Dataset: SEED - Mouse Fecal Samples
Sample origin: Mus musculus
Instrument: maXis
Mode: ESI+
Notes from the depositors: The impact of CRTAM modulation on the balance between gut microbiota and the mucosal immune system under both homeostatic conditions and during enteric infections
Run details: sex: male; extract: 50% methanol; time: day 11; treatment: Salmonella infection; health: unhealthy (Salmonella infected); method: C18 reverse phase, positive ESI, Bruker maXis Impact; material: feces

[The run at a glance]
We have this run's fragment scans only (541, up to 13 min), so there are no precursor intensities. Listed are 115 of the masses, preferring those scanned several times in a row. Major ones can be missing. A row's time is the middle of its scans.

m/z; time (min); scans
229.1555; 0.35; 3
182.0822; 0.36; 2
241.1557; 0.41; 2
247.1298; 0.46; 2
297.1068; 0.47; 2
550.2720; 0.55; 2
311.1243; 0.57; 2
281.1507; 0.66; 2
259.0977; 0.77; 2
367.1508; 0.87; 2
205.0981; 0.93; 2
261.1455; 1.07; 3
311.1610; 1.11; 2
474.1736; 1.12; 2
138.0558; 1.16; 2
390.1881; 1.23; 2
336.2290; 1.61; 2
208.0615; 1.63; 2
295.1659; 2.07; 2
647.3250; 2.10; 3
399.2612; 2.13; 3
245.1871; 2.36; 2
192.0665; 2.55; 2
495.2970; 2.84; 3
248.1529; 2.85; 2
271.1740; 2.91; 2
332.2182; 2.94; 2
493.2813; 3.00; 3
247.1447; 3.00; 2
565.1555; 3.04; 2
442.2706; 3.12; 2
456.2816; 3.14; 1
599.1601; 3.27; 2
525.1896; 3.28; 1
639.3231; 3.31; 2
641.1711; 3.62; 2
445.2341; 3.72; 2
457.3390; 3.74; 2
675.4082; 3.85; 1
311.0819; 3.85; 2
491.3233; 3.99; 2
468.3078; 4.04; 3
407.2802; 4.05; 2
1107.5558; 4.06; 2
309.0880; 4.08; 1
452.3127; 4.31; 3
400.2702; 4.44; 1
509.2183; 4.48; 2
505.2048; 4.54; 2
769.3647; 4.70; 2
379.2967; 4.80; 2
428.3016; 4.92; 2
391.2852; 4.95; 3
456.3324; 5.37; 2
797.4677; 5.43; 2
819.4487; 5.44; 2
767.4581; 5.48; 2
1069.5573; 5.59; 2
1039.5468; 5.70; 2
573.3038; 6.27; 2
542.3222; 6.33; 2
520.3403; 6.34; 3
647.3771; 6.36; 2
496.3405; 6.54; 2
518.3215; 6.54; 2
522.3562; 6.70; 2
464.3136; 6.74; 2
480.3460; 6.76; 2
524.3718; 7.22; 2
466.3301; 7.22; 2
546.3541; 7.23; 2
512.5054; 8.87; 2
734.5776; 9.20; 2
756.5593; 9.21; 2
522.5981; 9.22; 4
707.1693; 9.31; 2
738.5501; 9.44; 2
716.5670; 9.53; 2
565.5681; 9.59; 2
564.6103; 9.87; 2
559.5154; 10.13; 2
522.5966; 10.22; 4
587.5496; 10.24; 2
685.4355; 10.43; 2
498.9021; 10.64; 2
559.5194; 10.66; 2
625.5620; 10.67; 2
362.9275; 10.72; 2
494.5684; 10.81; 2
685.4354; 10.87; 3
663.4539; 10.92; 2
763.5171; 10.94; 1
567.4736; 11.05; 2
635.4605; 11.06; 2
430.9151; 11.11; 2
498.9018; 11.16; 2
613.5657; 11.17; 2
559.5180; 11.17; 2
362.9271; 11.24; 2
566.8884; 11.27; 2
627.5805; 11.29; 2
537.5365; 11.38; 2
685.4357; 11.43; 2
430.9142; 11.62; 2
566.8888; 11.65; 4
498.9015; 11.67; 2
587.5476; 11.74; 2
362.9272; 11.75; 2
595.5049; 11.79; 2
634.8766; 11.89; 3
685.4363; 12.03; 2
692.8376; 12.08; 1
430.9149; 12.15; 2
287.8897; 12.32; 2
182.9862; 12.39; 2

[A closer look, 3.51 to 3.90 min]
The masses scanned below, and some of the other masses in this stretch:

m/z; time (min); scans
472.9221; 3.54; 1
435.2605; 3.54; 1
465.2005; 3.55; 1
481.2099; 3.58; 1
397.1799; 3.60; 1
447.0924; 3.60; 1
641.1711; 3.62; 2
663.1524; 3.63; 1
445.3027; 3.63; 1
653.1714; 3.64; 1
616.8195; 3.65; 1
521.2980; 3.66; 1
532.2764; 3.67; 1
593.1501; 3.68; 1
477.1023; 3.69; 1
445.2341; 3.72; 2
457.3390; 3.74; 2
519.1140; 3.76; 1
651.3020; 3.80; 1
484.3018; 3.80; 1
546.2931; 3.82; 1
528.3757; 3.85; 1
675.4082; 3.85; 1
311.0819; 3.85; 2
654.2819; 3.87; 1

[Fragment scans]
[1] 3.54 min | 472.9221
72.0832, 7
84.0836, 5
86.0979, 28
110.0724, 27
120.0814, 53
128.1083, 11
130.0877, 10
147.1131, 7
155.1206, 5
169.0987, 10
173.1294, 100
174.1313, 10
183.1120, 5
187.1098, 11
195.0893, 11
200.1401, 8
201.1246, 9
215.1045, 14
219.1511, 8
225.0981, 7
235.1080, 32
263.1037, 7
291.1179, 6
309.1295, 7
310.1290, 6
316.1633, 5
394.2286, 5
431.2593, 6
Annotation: By mass alone: 147.1131 C6H15N2O2+, 130.0877 C6H12NO2+, 128.1083 C7H14NO+, 120.0814 C8H10N+, 86.0979 C5H12N+. Often a marker: 120.0814 (phenylalanine immonium), 86.0979 (leucine or isoleucine immonium); isomers are possible.

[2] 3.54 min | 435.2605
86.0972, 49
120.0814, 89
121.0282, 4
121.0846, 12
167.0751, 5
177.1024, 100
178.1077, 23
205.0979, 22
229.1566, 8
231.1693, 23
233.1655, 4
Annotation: Ion C22H35N4O5+, likely [M+H]+ of C22H34N4O5; structure open. Likely class: Polypeptides.
Chance of each structure for C22H34N4O5 [M+H]+: CC(C)CC(NC(=O)C(Cc1ccccc1)NC(=O)CN)C(=O)NC(C(=O)O)C(C)C (in silico) (0.18) | something else (0.82)
Peak formulas, by exact mass: m/z 86.0972 C5H12N+ | m/z 120.0814 C8H10N+ | m/z 177.1024 C10H13N2O+ | m/z 205.0979 C11H13N2O2+ | m/z 229.1566 C11H21N2O3+ | m/z 233.1655 C14H21N2O+

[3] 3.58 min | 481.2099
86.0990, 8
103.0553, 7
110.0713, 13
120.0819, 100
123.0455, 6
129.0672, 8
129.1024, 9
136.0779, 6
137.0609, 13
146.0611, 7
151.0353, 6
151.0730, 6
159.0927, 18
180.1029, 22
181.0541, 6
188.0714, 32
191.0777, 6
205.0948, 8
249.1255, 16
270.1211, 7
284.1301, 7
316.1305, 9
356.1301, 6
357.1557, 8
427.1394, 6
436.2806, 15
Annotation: By mass alone: 159.0927 C10H11N2+, 123.0455 C7H7O2+, 120.0819 C8H10N+, 110.0713 C5H8N3+, 103.0553 C8H7+. Often a marker: 159.0927 (tryptophan immonium), 120.0819 (phenylalanine immonium); isomers are possible.

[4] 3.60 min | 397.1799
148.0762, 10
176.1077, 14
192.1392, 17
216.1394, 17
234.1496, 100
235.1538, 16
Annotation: Ion formula probably C19H29N2O5S+.
Peak formulas, by exact mass: m/z 148.0762 C9H10NO+ | m/z 176.1077 C11H14NO+ | m/z 192.1392 C12H18NO+ | m/z 216.1394 C14H18NO+ | m/z 234.1496 C14H20NO2+

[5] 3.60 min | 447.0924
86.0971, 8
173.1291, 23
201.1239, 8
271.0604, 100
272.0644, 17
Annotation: Composition C21H19O11+; not identified further. A better scan would help confirm this.
Peak formulas, by exact mass: m/z 271.0604 C15H11O5+

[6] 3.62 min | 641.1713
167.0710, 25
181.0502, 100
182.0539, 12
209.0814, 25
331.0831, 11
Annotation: Ion formula probably C28H33O17+.
Peak formulas, by exact mass: m/z 167.0710 C9H11O3+ | m/z 181.0502 C9H9O4+ | m/z 209.0814 C11H13O4+ | m/z 331.0831 C17H15O7+

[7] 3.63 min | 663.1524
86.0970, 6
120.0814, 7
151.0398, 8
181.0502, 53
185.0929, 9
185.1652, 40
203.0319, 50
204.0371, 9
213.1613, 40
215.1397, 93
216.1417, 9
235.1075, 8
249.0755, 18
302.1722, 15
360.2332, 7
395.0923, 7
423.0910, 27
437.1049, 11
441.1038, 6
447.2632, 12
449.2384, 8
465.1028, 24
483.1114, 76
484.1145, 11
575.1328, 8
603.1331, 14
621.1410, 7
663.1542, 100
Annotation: Ion C28H32NaO17+, likely [M+Na]+ of C28H32O17; structure open. A better scan would help confirm this.
Peak formulas, by exact mass: m/z 151.0398 C8H7O3+ | m/z 181.0502 C9H9O4+ | m/z 203.0319 C9H8NaO4+ | m/z 249.0755 C11H14NaO5+ | m/z 395.0923 C25H15O5+ | m/z 423.0910 C17H20NaO11+ | m/z 483.1114 C19H24NaO13+ | m/z 603.1331 C26H28NaO15+ (loss of C2H4O2) | m/z 663.1542 C28H32NaO17+ precursor

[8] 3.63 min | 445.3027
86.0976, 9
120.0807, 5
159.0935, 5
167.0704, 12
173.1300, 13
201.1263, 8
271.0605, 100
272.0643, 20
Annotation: Composition C21H41N4O6+; not identified further. A better scan would help confirm this. Much of the strong signal is not assigned to this ion.

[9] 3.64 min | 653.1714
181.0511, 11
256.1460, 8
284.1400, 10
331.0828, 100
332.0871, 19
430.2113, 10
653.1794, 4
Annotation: Composition C29H33O17+; not identified further.
Peak formulas, by exact mass: m/z 181.0511 C9H9O4+ | m/z 331.0828 C17H15O7+ | m/z 653.1794 C29H33O17+ precursor

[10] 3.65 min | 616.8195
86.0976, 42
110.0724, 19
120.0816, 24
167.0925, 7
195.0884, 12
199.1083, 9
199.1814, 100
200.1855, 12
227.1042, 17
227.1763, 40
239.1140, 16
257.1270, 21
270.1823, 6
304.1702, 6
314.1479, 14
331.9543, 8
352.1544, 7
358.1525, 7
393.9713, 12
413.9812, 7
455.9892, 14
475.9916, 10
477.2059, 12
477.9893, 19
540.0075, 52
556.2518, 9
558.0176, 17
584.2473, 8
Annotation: By mass alone: 120.0816 C8H10N+, 86.0976 C5H12N+. Often a marker: 120.0816 (phenylalanine immonium), 86.0976 (leucine or isoleucine immonium); isomers are possible.

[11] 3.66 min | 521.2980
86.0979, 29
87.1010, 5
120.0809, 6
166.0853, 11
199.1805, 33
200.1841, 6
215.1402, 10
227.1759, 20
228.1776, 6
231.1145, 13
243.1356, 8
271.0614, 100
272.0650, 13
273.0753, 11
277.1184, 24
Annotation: Ion C26H41N4O7+, likely [M+H]+ of C26H40N4O7; structure open. A better scan would help confirm this.
Chance of each structure for C26H40N4O7 [M+H]+: CCC(C)C(N)C(=O)NC(C(=O)NC(CCC(=O)O)C(=O)NC(Cc1ccccc1)C(=O)O)C(C)CC (in silico) (0.09) | CCC(C)C(N)C(=O)NC(CC(C)C)C(=O)NC(CCC(=O)O)C(=O)NC(Cc1ccccc1)C(=O)O (in silico) (0.03) | CCC(C)C(NC(=O)C(N)CC(C)C)C(=O)NC(CCC(=O)O)C(=O)NC(Cc1ccccc1)C(=O)O (in silico) (0.03) | something else (0.85)
Peak formulas, by exact mass: m/z 86.0979 C5H12N+ | m/z 120.0809 C8H10N+ | m/z 199.1805 C11H23N2O+ | m/z 215.1402 C10H19N2O3+ | m/z 227.1759 C12H23N2O2+ | m/z 231.1145 C13H15N2O2+ | m/z 243.1356 C11H19N2O4+ | m/z 273.0753 C13H11N3O4+• | m/z 277.1184 C14H17N2O4+

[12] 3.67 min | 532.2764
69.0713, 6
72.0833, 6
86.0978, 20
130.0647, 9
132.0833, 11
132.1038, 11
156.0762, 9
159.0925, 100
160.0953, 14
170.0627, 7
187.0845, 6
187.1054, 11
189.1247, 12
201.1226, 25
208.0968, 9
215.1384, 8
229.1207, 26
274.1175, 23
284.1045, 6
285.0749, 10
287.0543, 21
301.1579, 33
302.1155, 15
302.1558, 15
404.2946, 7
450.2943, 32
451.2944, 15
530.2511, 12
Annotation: Ion C26H38N5O7+, likely [M+H]+ of C26H37N5O7; structure open. Likely class: Polypeptides. A better scan would help confirm this.
Peak formulas, by exact mass: m/z 69.0713 C5H9+ | m/z 86.0978 C5H12N+ | m/z 159.0925 C10H11N2+ | m/z 187.0845 C6H11N4O3+ | m/z 189.1247 C8H17N2O3+ | m/z 229.1207 C10H17N2O4+ | m/z 284.1045 C15H14N3O3+ | m/z 285.0749 C11H13N2O7+ | m/z 287.0543 C13H9N3O5+• | m/z 301.1579 C17H21N2O3+ | m/z 302.1155 C15H16N3O4+ | m/z 404.2946 C23H38N3O3+

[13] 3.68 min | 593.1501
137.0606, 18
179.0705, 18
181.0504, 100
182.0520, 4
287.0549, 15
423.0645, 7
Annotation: Ion formula probably C27H29O15+.
Peak formulas, by exact mass: m/z 137.0606 C8H9O2+ | m/z 179.0705 C10H11O3+ | m/z 181.0504 C9H9O4+ | m/z 287.0549 C15H11O6+

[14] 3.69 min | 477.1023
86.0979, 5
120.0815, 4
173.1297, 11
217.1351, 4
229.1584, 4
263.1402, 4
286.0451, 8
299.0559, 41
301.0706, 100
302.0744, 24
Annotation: [M+H]+ of C22H20O12; a weak lead is Diosmetin 7-glucuronide, COc1ccc(-c2cc(=O)c3c(O)cc(OC4OC(C(=O)O)C(O)C(O)C4O)cc3o2)cc1O or something close to it. Likely class: Flavonoids.
Peak formulas, by exact mass: m/z 299.0559 C16H11O6+ | m/z 301.0706 C16H13O6+

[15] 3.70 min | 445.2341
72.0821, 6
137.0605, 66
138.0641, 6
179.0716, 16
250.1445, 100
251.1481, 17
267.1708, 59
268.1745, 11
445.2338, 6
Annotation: [M+H]+ of C24H32N2O6; best candidate, uncertain: JBIR-94, COc1cc(CCC(=O)NCCCCNC(=O)CCc2ccc(O)c(OC)c2)ccc1O. Likely class: Phenols.
Chance of each structure for C24H32N2O6 [M+H]+: JBIR-94, COc1cc(CCC(=O)NCCCCNC(=O)CCc2ccc(O)c(OC)c2)ccc1O (0.69) | something else (0.31)
Peak formulas, by exact mass: m/z 72.0821 C4H10N+ | m/z 137.0605 C8H9O2+ | m/z 179.0716 C10H11O3+ | m/z 250.1445 C14H20NO3+ | m/z 267.1708 C14H23N2O3+ | m/z 445.2338 C24H33N2O6+ precursor

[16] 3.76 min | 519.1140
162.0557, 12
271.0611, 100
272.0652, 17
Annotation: [M+H]+ of C24H22O13; a weak lead is Malonylgenistin, O=C(O)CC(=O)OCC1OC(Oc2cc(O)c3c(=O)c(-c4ccc(O)cc4)coc3c2)C(O)C(O)C1O or something close to it.
Chance of each structure: Malonylgenistin, O=C(O)CC(=O)OCC1OC(Oc2cc(O)c3c(=O)c(-c4ccc(O)cc4)coc3c2)C(O)C(O)C1O as [M+H]+ (0.10) | Pelargonidin 3-O-(6-O-malonyl-glucoside), O=C(O)CC(=O)OCC1OC(Oc2cc3c(O)cc(O)cc3[o+]c2-c2ccc(O)cc2)C(O)C(O)C1O as [M]+ (0.05) | something else (0.85)
Peak formulas, by exact mass: m/z 271.0611 C15H11O5+

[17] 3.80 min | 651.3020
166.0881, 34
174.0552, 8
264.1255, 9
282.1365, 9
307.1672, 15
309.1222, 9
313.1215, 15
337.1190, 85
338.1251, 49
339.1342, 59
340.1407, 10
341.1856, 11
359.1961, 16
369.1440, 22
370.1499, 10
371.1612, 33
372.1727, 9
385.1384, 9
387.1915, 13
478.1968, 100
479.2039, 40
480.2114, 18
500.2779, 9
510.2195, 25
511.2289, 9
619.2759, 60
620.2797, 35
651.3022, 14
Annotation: Ion C34H43N4O9+, likely [M+H]+ of C34H42N4O9; structure open. Likely class: Tetrapyrroles and derivatives.
Chance of each structure for C34H42N4O9 [M+H]+: COC(=O)C1C(=O)c2c([nH]c(CC3NC(=O)C(C)=C3CCO)c2C)C1c1[nH]c(CC2NC(=O)C(CCO)=C2C)c(C)c1CCC(=O)O (in silico) (0.17) | something else (0.83)
Peak formulas, by exact mass: m/z 166.0881 C9H12NO2+ | m/z 174.0552 C10H8NO2+ | m/z 264.1255 C14H18NO4+ | m/z 282.1365 C14H20NO5+ | m/z 307.1672 C16H23N2O4+ | m/z 309.1222 C13H17N4O5+ | m/z 313.1215 C17H17N2O4+ | m/z 337.1190 C19H17N2O4+ | m/z 338.1251 C16H20NO7+ | m/z 339.1342 C19H19N2O4+ | m/z 340.1407 C16H22NO7+ | m/z 371.1612 C20H23N2O5+ | m/z 372.1727 C23H22N3O2+ | m/z 385.1384 C15H21N4O8+ | m/z 478.1968 C23H30N2O9+• | m/z 479.2039 C23H31N2O9+ | m/z 480.2114 C23H32N2O9+• | m/z 500.2779 C27H38N3O6+ | m/z 510.2195 C31H30N2O5+• | m/z 511.2289 C31H31N2O5+ | m/z 619.2759 C33H39N4O8+ (loss of CH4O) | m/z 651.3022 C34H43N4O9+ precursor

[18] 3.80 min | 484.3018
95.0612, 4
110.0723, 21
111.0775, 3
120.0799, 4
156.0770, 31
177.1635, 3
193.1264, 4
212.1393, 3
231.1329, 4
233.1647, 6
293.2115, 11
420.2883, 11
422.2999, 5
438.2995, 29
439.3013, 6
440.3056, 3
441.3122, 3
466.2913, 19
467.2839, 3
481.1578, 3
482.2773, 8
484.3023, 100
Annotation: Ion formula probably C24H42N3O7+. A better scan would help confirm this.
Peak formulas, by exact mass: m/z 95.0612 C5H7N2+ | m/z 110.0723 C5H8N3+ | m/z 156.0770 C6H10N3O2+ | m/z 212.1393 C10H18N3O2+ | m/z 233.1647 C14H21N2O+ | m/z 420.2883 C23H38N3O4+ (loss of CH2O2 + H2O) | m/z 438.2995 C23H40N3O5+ (loss of CH2O2) | m/z 466.2913 C24H40N3O6+ (loss of H2O) | m/z 484.3023 C24H42N3O7+ precursor

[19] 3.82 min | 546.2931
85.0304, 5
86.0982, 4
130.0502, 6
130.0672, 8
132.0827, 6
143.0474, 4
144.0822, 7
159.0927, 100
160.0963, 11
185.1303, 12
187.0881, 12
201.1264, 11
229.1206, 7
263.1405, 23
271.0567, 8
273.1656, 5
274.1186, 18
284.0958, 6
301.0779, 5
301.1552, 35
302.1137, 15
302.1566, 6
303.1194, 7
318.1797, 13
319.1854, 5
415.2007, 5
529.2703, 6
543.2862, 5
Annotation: Ion C27H40N5O7+, likely [M+H]+ of C27H39N5O7; structure open. Likely class: Polypeptides.
Peak formulas, by exact mass: m/z 130.0502 C5H8NO3+ | m/z 144.0822 C10H10N+ | m/z 159.0927 C10H11N2+ | m/z 185.1303 C9H17N2O2+ | m/z 187.0881 C11H11N2O+ | m/z 201.1264 C12H15N3+• | m/z 229.1206 C10H17N2O4+ | m/z 263.1405 C14H19N2O3+ | m/z 273.1656 C21H21+ | m/z 274.1186 C14H16N3O3+ | m/z 284.0958 C17H10N5+ | m/z 301.0779 C10H13N4O7+ | m/z 302.1137 C15H16N3O4+ | m/z 318.1797 C12H24N5O5+ | m/z 415.2007 C21H27N4O5+ | m/z 529.2703 C27H37N4O7+ (loss of NH3)

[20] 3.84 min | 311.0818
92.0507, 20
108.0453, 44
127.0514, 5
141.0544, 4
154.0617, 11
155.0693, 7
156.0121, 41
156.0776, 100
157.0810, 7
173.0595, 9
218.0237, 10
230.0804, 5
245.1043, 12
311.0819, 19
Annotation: Likely Sulfadimethoxine, COc1cc(NS(=O)(=O)c2ccc(N)cc2)nc(OC)n1 (C12H14N4O4S, [M+H]+). Likely class: Benzene and substituted derivatives.
Chance of each structure for C12H14N4O4S [M+H]+: Sulfadimethoxine, COc1cc(NS(=O)(=O)c2ccc(N)cc2)nc(OC)n1 (0.79) | sulphamoprine, COc1cc(OC)nc(NS(=O)(=O)c2ccc(N)cc2)n1 (0.09) | Sulfadoxine, COc1ncnc(NS(=O)(=O)c2ccc(N)cc2)c1OC (0.05) | something else (0.07)
Peak formulas, by exact mass: m/z 92.0507 C6H6N+ (*c1ccc(N)cc1) | m/z 108.0453 C6H6NO+ | m/z 127.0514 C5H7N2O2+ | m/z 154.0617 C6H8N3O2+ (*Nc1cc(OC)nc(OC)n1) | m/z 156.0121 C6H6NO2S+ (*S(=O)(=O)c1ccc(N)cc1) | m/z 156.0776 C6H10N3O2+ (*Nc1cc(OC)nc(OC)n1) | m/z 218.0237 C6H8N3O4S+ (*S(=O)(=O)Nc1cc(OC)nc(OC)n1) | m/z 245.1043 C12H13N4O2+ (loss of H2O2S) | m/z 311.0819 C12H15N4O4S+ precursor

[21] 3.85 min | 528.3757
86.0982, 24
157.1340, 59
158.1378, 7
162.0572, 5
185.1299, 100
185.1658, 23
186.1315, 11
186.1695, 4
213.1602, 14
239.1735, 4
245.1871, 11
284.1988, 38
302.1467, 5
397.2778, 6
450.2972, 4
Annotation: Ion C26H50N5O6+, likely [M+H]+ of C26H49N5O6; structure open.
Peak formulas, by exact mass: m/z 157.1340 C8H17N2O+ | m/z 185.1299 C9H17N2O2+ | m/z 185.1658 C10H21N2O+ | m/z 213.1602 C11H21N2O2+ | m/z 239.1735 C8H23N4O4+ | m/z 245.1871 C12H25N2O3+ | m/z 284.1988 C14H26N3O3+ | m/z 302.1467 C11H20N5O5+ | m/z 450.2972 C24H40N3O5+

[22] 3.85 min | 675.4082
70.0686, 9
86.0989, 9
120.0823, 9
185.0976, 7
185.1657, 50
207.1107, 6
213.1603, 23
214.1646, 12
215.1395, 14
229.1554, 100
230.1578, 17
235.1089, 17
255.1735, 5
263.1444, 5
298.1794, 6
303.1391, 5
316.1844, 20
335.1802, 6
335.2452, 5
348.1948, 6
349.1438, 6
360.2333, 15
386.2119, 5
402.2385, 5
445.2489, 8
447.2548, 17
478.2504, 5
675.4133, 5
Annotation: Ion formula probably C34H55N6O8+. A better scan would help confirm this.
Peak formulas, by exact mass: m/z 120.0823 C8H10N+ | m/z 185.0976 C13H13O+ | m/z 185.1657 C10H21N2O+ | m/z 207.1107 C6H15N4O4+ | m/z 213.1603 C11H21N2O2+ | m/z 215.1395 C10H19N2O3+ | m/z 229.1554 C11H21N2O3+ | m/z 235.1089 C12H15N2O3+ | m/z 263.1444 C19H19O+ | m/z 303.1391 C21H19O2+ | m/z 335.1802 C26H23+ | m/z 348.1948 C18H26N3O4+ | m/z 360.2333 C25H30NO+ | m/z 445.2489 C23H33N4O5+ | m/z 675.4133 C34H55N6O8+ precursor

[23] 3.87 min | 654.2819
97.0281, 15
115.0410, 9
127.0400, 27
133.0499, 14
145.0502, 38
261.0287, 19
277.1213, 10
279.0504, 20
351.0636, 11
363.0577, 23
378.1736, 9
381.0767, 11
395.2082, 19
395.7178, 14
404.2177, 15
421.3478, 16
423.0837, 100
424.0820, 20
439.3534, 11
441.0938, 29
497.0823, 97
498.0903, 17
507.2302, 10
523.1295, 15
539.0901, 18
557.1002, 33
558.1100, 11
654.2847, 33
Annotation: By mass alone: 127.0400 C6H7O3+.

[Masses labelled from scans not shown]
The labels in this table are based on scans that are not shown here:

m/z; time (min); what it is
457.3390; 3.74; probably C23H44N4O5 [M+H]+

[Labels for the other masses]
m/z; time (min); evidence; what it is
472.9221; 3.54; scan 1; unlabelled
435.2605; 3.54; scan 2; probably C22H34N4O5 [M+H]+
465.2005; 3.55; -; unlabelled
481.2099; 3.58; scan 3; unlabelled
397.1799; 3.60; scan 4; tentatively C19H29N2O5S+
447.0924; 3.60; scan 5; probably C21H19O11+
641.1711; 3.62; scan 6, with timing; probably [M+H]+ of the molecule that gives 663.1524 (C28H32O17)
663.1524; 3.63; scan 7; probably C28H32O17 [M+Na]+
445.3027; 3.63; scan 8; probably C21H41N4O6+ (the spectrum may be mixed)
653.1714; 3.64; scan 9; C29H33O17+
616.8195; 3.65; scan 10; unlabelled
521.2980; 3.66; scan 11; probably C26H40N4O7 [M+H]+
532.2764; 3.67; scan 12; probably C26H37N5O7 [M+H]+
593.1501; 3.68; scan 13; tentatively C27H29O15+
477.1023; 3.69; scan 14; tentatively Diosmetin 7-glucuronide or an isomer, C22H20O12 [M+H]+
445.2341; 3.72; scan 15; tentatively JBIR-94, C24H32N2O6 [M+H]+
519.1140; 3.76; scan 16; tentatively Malonylgenistin or an isomer, C24H22O13 [M+H]+
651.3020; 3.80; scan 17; probably C34H42N4O9 [M+H]+
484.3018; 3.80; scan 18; tentatively C24H42N3O7+
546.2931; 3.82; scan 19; probably C27H39N5O7 [M+H]+
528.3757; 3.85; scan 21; probably C26H49N5O6 [M+H]+
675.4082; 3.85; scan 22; tentatively C34H55N6O8+
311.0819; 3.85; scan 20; likely Sulfadimethoxine, C12H14N4O4S [M+H]+, often an added standard
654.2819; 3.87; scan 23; unlabelled

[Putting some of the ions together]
- At 3.63 min, 2 masses probably come from one molecule, C28H32O17: 663.1524 [M+Na]+ and 641.1711 [M+H]+.